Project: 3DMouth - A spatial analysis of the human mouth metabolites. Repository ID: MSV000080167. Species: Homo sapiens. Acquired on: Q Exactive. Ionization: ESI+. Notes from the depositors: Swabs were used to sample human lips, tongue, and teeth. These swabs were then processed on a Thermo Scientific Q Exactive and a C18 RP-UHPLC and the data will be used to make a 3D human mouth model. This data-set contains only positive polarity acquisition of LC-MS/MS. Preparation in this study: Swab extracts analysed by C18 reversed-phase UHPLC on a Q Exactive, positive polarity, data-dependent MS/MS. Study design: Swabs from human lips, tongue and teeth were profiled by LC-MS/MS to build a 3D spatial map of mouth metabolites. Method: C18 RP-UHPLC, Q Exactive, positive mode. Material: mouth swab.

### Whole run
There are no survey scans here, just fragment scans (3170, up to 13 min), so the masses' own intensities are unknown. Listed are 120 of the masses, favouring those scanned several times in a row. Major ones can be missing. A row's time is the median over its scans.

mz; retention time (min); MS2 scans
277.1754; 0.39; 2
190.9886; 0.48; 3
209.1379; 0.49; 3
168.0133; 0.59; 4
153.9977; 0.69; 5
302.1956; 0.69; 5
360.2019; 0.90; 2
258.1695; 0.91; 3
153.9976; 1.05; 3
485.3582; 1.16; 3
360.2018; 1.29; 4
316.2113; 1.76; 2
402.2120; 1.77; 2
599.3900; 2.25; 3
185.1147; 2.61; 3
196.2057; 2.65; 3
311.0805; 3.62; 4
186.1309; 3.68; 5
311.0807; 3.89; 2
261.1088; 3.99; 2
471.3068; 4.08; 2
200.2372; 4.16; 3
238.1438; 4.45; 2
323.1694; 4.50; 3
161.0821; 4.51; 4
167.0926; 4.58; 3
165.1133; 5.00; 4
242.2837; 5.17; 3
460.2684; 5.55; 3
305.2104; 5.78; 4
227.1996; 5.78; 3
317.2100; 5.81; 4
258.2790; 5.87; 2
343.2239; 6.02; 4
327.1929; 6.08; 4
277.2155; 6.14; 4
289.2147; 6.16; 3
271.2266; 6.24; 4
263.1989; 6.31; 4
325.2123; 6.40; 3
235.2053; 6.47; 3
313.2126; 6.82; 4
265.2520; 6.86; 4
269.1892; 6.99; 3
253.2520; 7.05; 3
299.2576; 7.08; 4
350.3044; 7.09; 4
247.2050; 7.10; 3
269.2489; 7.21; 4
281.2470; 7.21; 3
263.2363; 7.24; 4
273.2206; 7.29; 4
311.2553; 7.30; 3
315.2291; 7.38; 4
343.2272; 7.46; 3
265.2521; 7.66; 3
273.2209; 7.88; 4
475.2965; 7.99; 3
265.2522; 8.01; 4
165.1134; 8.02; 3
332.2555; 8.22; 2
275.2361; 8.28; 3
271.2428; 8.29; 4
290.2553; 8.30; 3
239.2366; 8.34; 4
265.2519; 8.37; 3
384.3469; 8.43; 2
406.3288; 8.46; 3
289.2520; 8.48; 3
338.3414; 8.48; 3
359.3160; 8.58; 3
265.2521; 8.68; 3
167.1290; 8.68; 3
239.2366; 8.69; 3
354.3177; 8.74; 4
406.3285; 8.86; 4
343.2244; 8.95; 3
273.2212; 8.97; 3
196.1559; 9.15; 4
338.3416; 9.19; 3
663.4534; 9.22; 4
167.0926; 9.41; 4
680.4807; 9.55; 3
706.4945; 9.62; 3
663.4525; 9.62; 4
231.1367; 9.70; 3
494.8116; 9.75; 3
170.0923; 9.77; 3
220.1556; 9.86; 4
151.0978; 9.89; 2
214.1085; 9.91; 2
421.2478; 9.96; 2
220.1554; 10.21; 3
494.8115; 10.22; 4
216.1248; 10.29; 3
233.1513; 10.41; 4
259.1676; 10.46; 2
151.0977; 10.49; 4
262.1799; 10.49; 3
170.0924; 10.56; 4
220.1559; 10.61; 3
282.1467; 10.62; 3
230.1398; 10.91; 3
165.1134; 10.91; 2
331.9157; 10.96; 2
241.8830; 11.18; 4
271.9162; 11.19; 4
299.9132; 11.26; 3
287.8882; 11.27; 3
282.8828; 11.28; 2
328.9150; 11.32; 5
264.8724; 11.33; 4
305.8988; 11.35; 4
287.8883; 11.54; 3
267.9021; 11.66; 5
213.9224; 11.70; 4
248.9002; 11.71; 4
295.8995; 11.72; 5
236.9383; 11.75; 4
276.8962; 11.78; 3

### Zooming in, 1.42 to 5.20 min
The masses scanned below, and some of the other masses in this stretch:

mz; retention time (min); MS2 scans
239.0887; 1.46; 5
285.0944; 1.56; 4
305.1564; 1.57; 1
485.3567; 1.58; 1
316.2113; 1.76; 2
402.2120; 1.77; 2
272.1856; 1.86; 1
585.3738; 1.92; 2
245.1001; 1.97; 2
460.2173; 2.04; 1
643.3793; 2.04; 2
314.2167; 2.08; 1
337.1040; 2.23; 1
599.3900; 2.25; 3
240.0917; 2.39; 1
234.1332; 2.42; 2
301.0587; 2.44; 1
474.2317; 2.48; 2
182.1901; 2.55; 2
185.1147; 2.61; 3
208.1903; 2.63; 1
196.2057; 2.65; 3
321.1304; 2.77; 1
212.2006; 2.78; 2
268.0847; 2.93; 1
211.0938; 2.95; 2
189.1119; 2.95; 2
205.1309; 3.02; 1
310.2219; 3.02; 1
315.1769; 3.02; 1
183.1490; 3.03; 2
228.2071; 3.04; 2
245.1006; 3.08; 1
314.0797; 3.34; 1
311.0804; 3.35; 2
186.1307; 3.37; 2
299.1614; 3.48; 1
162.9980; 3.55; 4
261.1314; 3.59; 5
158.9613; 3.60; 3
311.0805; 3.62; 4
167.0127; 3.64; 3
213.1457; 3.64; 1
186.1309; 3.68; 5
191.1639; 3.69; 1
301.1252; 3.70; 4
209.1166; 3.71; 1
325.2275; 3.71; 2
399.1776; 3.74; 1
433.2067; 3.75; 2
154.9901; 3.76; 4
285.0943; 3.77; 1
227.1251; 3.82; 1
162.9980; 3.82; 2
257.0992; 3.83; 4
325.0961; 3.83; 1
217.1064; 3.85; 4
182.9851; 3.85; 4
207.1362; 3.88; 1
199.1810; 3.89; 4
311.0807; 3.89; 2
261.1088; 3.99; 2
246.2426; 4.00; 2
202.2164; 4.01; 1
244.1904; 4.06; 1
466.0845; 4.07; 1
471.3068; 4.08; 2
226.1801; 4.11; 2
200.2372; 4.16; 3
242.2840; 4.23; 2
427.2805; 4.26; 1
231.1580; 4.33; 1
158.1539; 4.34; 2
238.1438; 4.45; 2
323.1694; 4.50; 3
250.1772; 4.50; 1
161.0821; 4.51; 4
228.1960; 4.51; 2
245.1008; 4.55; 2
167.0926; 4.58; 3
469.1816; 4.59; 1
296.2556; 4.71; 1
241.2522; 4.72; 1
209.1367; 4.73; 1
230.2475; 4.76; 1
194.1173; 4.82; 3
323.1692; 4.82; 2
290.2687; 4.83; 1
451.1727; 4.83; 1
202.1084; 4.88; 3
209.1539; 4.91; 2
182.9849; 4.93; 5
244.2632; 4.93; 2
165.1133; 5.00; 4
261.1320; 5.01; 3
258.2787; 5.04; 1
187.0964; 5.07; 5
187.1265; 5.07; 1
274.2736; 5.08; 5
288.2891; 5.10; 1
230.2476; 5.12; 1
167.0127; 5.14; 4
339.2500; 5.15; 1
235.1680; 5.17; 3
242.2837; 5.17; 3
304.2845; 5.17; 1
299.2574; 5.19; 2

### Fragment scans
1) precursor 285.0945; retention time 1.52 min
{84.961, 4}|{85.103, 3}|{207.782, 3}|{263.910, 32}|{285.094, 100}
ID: Best ion formula, uncertain: C11H18NaO7+. This ion alone may not settle the call.

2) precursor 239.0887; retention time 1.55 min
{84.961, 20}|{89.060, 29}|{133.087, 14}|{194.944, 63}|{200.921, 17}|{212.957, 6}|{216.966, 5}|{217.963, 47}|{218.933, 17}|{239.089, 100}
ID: Best ion formula, uncertain: C10H16NaO5+. This ion alone may not settle the call. Some main peaks are unassigned, so the spectrum may be mixed.

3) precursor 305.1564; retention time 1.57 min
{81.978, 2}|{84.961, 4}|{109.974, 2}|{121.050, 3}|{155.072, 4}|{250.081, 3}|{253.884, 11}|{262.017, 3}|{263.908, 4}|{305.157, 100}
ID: Ion formula C12H26NaO7+; adduct and structure open. This ion alone may not settle the call.

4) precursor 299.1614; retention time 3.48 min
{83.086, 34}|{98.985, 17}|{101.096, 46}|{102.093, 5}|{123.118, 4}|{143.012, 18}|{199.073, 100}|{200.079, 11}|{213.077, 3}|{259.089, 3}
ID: Likely Bis(2-butoxyethyl) hydrogen phosphate, CCCCOCCOP(=O)(O)OCCOCCCC (C12H27O6P, [M+H]+). Class: Organic phosphoric acids and derivatives.
Candidates for C12H27O6P [M+H]+, with the chance of each: Bis(2-butoxyethyl) hydrogen phosphate, CCCCOCCOP(=O)(O)OCCOCCCC (0.78); none of these (0.22)
Peak assignments: 199.073 C6H16O5P+ (piece *OP(=O)(O)OCCOCCCC); 123.118 C9H15+; 101.096 C6H13O+ (piece *CCOCCCC); 98.985 H4O4P+; 83.086 C6H11+

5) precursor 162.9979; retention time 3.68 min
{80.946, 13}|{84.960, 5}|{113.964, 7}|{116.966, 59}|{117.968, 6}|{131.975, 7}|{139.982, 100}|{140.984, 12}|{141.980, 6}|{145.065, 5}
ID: Reads as inorganic or metal-containing ion.

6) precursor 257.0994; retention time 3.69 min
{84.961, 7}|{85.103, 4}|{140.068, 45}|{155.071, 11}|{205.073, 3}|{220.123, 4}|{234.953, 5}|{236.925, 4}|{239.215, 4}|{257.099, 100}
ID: Ion formula C10H18NaO6+; adduct and structure open. This ion alone may not settle the call.

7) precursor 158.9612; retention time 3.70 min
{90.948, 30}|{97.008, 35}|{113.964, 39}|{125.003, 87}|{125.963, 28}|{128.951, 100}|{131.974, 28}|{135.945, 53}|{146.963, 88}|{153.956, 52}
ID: Reads as inorganic or metal-containing ion.

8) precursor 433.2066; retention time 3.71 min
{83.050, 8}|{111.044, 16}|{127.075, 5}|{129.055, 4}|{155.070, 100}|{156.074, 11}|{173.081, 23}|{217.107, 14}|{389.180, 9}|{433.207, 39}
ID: [M+H]+ of C20H32O10; best candidate, uncertain: 1,4,7,14,17,20-hexaoxacyclohexacosane-8,13,21,26-tetrone, O=C1CCCCC(=O)OCCOCCOC(=O)CCCCC(=O)OCCOCCO1. Class: Carboxylic acids and derivatives.
Candidates for C20H32O10 [M+H]+, with the chance of each: 1,4,7,14,17,20-hexaoxacyclohexacosane-8,13,21,26-tetrone, O=C1CCCCC(=O)OCCOCCOC(=O)CCCCC(=O)OCCOCCO1 (0.67); none of these (0.33)
Peak assignments: 433.207 precursor; 217.107 C10H17O5+; 173.081 C8H13O4+; 155.070 C8H11O3+; 129.055 C6H9O3+; 127.075 C7H11O2+; 111.044 C6H7O2+; 83.050 C5H7O+

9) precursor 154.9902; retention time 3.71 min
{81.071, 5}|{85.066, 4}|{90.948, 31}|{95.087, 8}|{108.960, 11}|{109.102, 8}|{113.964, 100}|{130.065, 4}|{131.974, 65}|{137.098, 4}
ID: Reads as iron adduct ion (FeC4H7N2O+).

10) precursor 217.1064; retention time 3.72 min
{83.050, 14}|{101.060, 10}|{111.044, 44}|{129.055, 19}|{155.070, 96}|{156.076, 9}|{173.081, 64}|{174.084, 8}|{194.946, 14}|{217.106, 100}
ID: Ranked ion formulas (unconfirmed): C10H17O5+, score 0.91. The first would be C10H16O5 as [M+H]+. If C10H17O5+: assigned ions: 173.081 C8H13O4+, 155.070 C8H11O3+, 129.055 C6H9O3+, 111.044 C6H7O2+, 101.060 C5H9O2+, 83.050 C5H7O+.

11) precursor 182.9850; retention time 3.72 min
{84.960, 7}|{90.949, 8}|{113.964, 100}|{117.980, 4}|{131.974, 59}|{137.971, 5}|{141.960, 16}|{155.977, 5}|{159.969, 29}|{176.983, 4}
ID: Reads as inorganic or metal-containing ion.

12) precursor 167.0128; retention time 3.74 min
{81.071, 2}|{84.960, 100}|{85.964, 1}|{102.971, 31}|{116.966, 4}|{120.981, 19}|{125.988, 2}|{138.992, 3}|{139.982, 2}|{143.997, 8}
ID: Reads as inorganic or metal-containing ion.

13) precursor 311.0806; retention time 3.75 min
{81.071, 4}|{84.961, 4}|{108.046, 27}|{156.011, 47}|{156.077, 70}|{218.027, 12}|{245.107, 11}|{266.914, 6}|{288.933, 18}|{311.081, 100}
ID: [M+H]+ of C12H14N4O4S; best candidate, uncertain: Sulfadimethoxine, COc1cc(NS(=O)(=O)c2ccc(N)cc2)nc(OC)n1. Class: Benzene and substituted derivatives. This scan alone may not settle the call.
Candidates for C12H14N4O4S [M+H]+, with the chance of each: Sulfadimethoxine, COc1cc(NS(=O)(=O)c2ccc(N)cc2)nc(OC)n1 (0.68); Sulfadoxine, COc1ncnc(NS(=O)(=O)c2ccc(N)cc2)c1OC (0.11); sulphamoprine, COc1cc(OC)nc(NS(=O)(=O)c2ccc(N)cc2)n1 (0.07); none of these (0.14)
Peak assignments: 311.081 precursor; 218.027 C9H6N4OS+•; 156.077 C6H10N3O2+ (C6H5NO2S lost); 156.011 C6H6NO2S+ (C6H9N3O2 lost); 81.071 C6H9+

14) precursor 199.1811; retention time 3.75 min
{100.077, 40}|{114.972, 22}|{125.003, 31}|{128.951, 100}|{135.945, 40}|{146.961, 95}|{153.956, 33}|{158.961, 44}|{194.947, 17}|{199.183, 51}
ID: Not annotated.

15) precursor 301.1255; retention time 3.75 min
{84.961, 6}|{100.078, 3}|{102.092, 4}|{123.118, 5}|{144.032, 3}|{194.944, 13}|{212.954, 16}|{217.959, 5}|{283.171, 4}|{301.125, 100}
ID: Best ion formula, uncertain: C12H22NaO7+. This ion alone may not settle the call.

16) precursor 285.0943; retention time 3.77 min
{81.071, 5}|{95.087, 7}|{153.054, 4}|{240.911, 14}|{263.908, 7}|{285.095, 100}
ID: Ion formula C11H18NaO7+; adduct and structure open. This ion alone may not settle the call.

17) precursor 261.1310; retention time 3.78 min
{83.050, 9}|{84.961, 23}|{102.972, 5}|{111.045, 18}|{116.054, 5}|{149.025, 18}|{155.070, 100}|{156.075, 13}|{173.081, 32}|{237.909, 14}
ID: Reads as magnesium adduct ion (MgC12H19N3O2+).

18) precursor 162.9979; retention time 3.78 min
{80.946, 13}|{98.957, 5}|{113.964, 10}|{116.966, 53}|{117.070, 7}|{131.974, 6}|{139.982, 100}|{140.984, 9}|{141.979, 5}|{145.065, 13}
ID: Reads as inorganic or metal-containing ion.

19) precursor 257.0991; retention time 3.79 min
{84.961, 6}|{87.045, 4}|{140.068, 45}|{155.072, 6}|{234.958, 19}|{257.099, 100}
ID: Ion formula C10H18NaO6+; adduct and structure open. This ion alone may not settle the call.

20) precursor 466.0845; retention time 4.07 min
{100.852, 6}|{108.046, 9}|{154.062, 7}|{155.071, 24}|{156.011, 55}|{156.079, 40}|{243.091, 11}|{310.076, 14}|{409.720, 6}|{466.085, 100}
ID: Likely COc1cc(NS(=O)(=O)c2ccc(NS(=O)(=O)c3ccc(N)cc3)cc2)nc(OC)n1 (C18H19N5O6S2, [M+H]+). Class: Benzene and substituted derivatives.
Candidates for C18H19N5O6S2 [M+H]+, with the chance of each: COc1cc(NS(=O)(=O)c2ccc(NS(=O)(=O)c3ccc(N)cc3)cc2)nc(OC)n1 (0.74); none of these (0.26)
Peak assignments: 466.085 precursor; 156.011 C6H6NO2S+ (piece *S(=O)(=O)c1ccc(N)cc1); 155.071 C8H11O3+; 154.062 C6H8N3O2+ (piece *Nc1cc(OC)nc(OC)n1); 108.046 C6H6NO+

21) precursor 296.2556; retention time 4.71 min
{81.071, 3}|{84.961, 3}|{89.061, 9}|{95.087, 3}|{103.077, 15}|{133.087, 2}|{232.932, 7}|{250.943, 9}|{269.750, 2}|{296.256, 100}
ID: Ion formula C16H35NNaO2+; adduct and structure open. This ion alone may not settle the call.

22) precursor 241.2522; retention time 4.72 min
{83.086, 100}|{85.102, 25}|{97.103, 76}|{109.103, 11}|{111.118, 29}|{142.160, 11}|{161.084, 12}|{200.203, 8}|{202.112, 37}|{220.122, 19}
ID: By mass alone: 111.118 C8H15+, 85.102 C6H13+, 83.086 C6H11+.

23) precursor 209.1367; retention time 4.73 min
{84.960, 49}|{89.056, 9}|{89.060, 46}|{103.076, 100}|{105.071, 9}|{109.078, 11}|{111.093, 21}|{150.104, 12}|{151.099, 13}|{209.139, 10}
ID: C9H21O5+; most likely C9H20O5 as [M+H]+. No structure assigned.
Peak assignments: 209.139 precursor; 103.076 C5H11O2+ (C4H10O3 lost); 89.060 C4H9O2+ (C5H12O3 lost)

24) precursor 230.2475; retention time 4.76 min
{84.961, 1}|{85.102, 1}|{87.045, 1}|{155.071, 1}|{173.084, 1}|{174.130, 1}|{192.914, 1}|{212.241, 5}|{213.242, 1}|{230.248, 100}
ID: Best ion formula, uncertain: C14H32NO+.

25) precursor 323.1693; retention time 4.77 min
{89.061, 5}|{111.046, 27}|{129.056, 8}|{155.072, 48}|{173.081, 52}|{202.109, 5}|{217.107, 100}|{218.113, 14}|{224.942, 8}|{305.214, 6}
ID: Best ion formula, uncertain: C14H27O8+. The call may need more than this one scan.

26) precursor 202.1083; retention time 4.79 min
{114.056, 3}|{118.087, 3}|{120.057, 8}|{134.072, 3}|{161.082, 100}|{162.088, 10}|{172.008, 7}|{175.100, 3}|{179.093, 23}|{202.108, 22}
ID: Ion formula C10H12N5+; adduct and structure open. This scan alone may not settle the call.
Peak assignments: 202.108 precursor; 161.082 C8H9N4+ (C2H3N lost)

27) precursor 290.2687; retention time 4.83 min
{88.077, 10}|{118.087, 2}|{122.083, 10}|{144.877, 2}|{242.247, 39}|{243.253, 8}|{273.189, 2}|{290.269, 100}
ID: Best ion formula, uncertain: C16H36NO3+. This ion alone may not settle the call.

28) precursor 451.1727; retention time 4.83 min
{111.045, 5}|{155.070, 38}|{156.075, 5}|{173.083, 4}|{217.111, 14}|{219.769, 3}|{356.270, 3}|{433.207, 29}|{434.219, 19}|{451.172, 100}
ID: Best ion formula, uncertain: C24H28NaO7+. This ion alone may not settle the call.

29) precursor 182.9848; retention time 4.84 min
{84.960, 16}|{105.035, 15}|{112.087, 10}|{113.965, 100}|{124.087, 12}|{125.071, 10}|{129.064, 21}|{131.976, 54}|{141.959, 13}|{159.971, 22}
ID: Reads as inorganic or metal-containing ion.

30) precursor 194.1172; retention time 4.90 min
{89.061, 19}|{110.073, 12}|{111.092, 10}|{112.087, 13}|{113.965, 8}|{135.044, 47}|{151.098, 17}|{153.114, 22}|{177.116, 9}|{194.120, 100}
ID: Mass differences fit C3H9N to 135.044. By mass alone: 153.114 C7H13N4+.

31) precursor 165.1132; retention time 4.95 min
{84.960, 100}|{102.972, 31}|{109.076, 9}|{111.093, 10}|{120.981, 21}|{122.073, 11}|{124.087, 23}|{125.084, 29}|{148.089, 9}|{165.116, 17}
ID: Best ion formula, uncertain: C8H13N4+. The call may need more than this one scan. Some main peaks are unassigned, so the spectrum may be mixed.

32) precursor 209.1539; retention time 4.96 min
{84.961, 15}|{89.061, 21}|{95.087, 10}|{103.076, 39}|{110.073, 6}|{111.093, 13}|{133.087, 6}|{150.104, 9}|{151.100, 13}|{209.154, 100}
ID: Ion formula C13H21O2+; adduct and structure open. This scan alone may not settle the call.

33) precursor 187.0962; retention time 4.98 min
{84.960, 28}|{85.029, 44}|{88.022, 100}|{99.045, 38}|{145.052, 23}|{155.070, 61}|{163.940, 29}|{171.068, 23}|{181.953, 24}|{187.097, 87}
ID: Best ion formula, uncertain: C9H15O4+. May be an in-source fragment.

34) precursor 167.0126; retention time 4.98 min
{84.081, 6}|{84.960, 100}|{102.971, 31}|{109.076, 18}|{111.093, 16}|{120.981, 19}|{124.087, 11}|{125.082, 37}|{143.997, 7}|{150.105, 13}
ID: Reads as calcium adduct ion (CaC5H7N2O2+). This scan alone may not settle the call.

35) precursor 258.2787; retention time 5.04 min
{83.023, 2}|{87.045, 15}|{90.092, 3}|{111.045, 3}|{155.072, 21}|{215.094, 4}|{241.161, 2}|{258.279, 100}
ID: Best ion formula, uncertain: C16H36NO+. This scan alone may not settle the call.

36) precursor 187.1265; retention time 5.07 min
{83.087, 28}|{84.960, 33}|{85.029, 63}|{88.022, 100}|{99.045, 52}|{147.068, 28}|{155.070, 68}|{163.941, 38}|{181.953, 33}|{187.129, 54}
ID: Not annotated.

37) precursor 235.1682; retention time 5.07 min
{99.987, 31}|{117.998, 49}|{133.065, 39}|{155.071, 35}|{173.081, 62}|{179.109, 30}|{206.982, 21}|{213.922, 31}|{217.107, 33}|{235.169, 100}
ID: Best ion formula, uncertain: C15H23O2+. May be an in-source fragment. Some main peaks are unassigned, so the spectrum may be mixed.

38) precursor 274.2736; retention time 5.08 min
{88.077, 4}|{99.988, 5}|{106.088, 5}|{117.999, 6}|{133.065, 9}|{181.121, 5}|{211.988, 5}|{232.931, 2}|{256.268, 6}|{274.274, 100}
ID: Ion formula C16H36NO2+; adduct and structure open.

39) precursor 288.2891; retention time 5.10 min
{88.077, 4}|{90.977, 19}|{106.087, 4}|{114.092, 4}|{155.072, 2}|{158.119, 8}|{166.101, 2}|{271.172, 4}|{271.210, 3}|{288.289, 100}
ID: Best ion formula, uncertain: C17H38NO2+.

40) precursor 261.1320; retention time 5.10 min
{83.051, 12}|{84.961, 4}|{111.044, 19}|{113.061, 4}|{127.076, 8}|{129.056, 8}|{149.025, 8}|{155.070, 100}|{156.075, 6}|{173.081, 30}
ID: Reads as magnesium adduct ion (MgC12H19N3O2+).

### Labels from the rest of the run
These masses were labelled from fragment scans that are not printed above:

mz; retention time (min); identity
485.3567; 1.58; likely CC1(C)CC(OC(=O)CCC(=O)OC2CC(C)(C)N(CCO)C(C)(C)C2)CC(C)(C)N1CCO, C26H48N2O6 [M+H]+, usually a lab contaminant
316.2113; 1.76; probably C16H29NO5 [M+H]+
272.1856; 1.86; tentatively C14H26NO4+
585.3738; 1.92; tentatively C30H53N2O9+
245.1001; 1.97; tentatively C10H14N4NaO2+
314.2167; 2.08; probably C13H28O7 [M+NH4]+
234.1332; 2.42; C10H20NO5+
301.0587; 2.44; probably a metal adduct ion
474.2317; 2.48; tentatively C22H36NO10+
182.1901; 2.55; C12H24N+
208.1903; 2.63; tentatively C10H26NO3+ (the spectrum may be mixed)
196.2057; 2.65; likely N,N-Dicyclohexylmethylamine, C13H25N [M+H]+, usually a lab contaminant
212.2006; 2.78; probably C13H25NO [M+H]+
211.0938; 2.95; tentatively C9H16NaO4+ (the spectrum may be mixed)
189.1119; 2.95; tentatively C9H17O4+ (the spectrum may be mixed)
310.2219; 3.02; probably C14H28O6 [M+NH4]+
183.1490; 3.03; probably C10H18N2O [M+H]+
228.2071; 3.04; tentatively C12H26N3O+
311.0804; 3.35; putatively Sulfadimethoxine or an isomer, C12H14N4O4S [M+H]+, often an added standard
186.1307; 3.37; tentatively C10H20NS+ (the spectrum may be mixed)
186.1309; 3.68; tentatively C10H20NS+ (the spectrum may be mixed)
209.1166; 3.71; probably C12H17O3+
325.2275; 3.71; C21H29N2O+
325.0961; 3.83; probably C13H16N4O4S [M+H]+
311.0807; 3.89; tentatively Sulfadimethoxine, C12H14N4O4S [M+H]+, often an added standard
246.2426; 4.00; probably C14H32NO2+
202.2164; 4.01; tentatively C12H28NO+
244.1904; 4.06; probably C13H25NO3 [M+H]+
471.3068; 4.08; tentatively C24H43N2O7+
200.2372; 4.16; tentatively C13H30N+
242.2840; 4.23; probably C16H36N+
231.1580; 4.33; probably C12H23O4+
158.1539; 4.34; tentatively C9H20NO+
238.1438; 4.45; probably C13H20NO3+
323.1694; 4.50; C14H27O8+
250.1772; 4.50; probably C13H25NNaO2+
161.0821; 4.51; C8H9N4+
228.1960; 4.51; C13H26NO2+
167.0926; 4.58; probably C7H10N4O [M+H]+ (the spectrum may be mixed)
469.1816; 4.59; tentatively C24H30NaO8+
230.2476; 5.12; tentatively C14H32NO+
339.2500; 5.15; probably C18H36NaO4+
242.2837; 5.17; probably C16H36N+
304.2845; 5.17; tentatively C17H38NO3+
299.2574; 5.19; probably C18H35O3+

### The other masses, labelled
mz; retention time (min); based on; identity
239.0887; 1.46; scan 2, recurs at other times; tentatively C10H16NaO5+ (the spectrum may be mixed) (perhaps background, or a peak's tail)
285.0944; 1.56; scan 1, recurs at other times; tentatively C11H18NaO7+ (perhaps background, or a peak's tail)
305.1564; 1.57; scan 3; probably C12H26NaO7+
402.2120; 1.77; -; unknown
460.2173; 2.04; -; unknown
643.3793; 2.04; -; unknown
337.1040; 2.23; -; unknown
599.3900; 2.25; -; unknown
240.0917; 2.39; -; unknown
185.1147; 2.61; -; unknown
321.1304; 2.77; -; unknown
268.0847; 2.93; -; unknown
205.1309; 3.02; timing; probably [M+Na]+ of the molecule that gives 183.1490 (C10H18N2O)
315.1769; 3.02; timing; probably [M+Na]+ of the molecule that gives 310.2219 (C14H28O6)
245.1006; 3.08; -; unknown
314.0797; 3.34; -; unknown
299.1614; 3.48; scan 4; likely Bis(2-butoxyethyl) hydrogen phosphate, C12H27O6P [M+H]+, usually a lab contaminant
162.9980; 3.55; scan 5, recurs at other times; probably an inorganic or metal-containing ion (perhaps background, or a peak's tail)
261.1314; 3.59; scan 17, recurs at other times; probably a magnesium adduct ion (perhaps background, or a peak's tail)
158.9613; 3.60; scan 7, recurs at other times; probably an inorganic or metal-containing ion (perhaps background, or a peak's tail)
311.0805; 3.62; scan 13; tentatively Sulfadimethoxine, C12H14N4O4S [M+H]+, often an added standard
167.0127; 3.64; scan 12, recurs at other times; probably an inorganic or metal-containing ion (perhaps background, or a peak's tail)
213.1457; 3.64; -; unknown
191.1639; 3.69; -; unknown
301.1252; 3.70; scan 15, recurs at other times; tentatively C12H22NaO7+ (perhaps background, or a peak's tail)
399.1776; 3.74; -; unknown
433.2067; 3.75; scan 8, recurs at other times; tentatively 1,4,7,14,17,20-hexaoxacyclohexacosane-8,13,21,26-tetrone, C20H32O10 [M+H]+, usually a lab contaminant (perhaps background, or a peak's tail)
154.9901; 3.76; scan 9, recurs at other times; probably an iron adduct ion (perhaps background, or a peak's tail)
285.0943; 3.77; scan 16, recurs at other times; probably C11H18NaO7+ (perhaps background, or a peak's tail)
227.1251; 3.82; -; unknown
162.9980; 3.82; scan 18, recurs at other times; probably an inorganic or metal-containing ion (perhaps background, or a peak's tail)
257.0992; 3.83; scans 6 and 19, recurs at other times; probably C10H18NaO6+ (perhaps background, or a peak's tail)
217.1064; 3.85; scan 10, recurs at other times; unknown (perhaps background, or a peak's tail)
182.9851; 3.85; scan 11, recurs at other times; probably an inorganic or metal-containing ion (perhaps background, or a peak's tail)
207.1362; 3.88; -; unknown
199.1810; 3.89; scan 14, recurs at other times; unknown (perhaps background, or a peak's tail)
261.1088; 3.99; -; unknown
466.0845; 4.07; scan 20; likely COc1cc(NS(=O)(=O)c2ccc(NS(=O)(=O)c3ccc(N)cc3)cc2)nc(OC)n1, C18H19N5O6S2 [M+H]+, often an added standard
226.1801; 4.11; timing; probably [M+H-H2O]+ of the molecule that gives 244.1904 (C13H25NO3)
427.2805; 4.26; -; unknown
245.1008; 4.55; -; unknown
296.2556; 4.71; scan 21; probably C16H35NNaO2+
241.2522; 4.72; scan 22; unknown
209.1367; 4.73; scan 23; probably C9H20O5 [M+H]+
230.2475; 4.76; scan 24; tentatively C14H32NO+
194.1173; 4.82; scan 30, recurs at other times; unknown (perhaps background, or a peak's tail)
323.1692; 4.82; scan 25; tentatively C14H27O8+
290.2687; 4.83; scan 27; tentatively C16H36NO3+
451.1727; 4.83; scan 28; tentatively C24H28NaO7+
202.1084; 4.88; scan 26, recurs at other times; probably C10H12N5+ (perhaps background, or a peak's tail)
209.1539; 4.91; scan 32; probably C13H21O2+
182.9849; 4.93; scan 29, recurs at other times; probably an inorganic or metal-containing ion (perhaps background, or a peak's tail)
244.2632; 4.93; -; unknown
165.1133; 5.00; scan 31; tentatively C8H13N4+ (the spectrum may be mixed)
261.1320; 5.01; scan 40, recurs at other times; probably a magnesium adduct ion (perhaps background, or a peak's tail)
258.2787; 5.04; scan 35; tentatively C16H36NO+
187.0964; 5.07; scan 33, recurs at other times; tentatively C9H15O4+ (perhaps background, or a peak's tail)
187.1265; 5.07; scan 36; unknown
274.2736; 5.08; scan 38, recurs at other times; probably C16H36NO2+ (perhaps background, or a peak's tail)
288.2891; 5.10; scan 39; tentatively C17H38NO2+
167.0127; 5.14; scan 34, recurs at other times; probably a calcium adduct ion (perhaps background, or a peak's tail)
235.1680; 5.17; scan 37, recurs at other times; tentatively C15H23O2+ (the spectrum may be mixed) (perhaps background, or a peak's tail)

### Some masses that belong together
- At 3.02 min, 2 masses probably come from one molecule, C14H28O6: 310.2219 [M+NH4]+ and 315.1769 [M+Na]+.
- At 3.03 min, 2 masses probably come from one molecule, C10H18N2O: 183.1490 [M+H]+ and 205.1309 [M+Na]+.
- At 4.06 min, 2 masses probably come from one molecule, C13H25NO3: 244.1904 [M+H]+ and 226.1801 [M+H-H2O]+.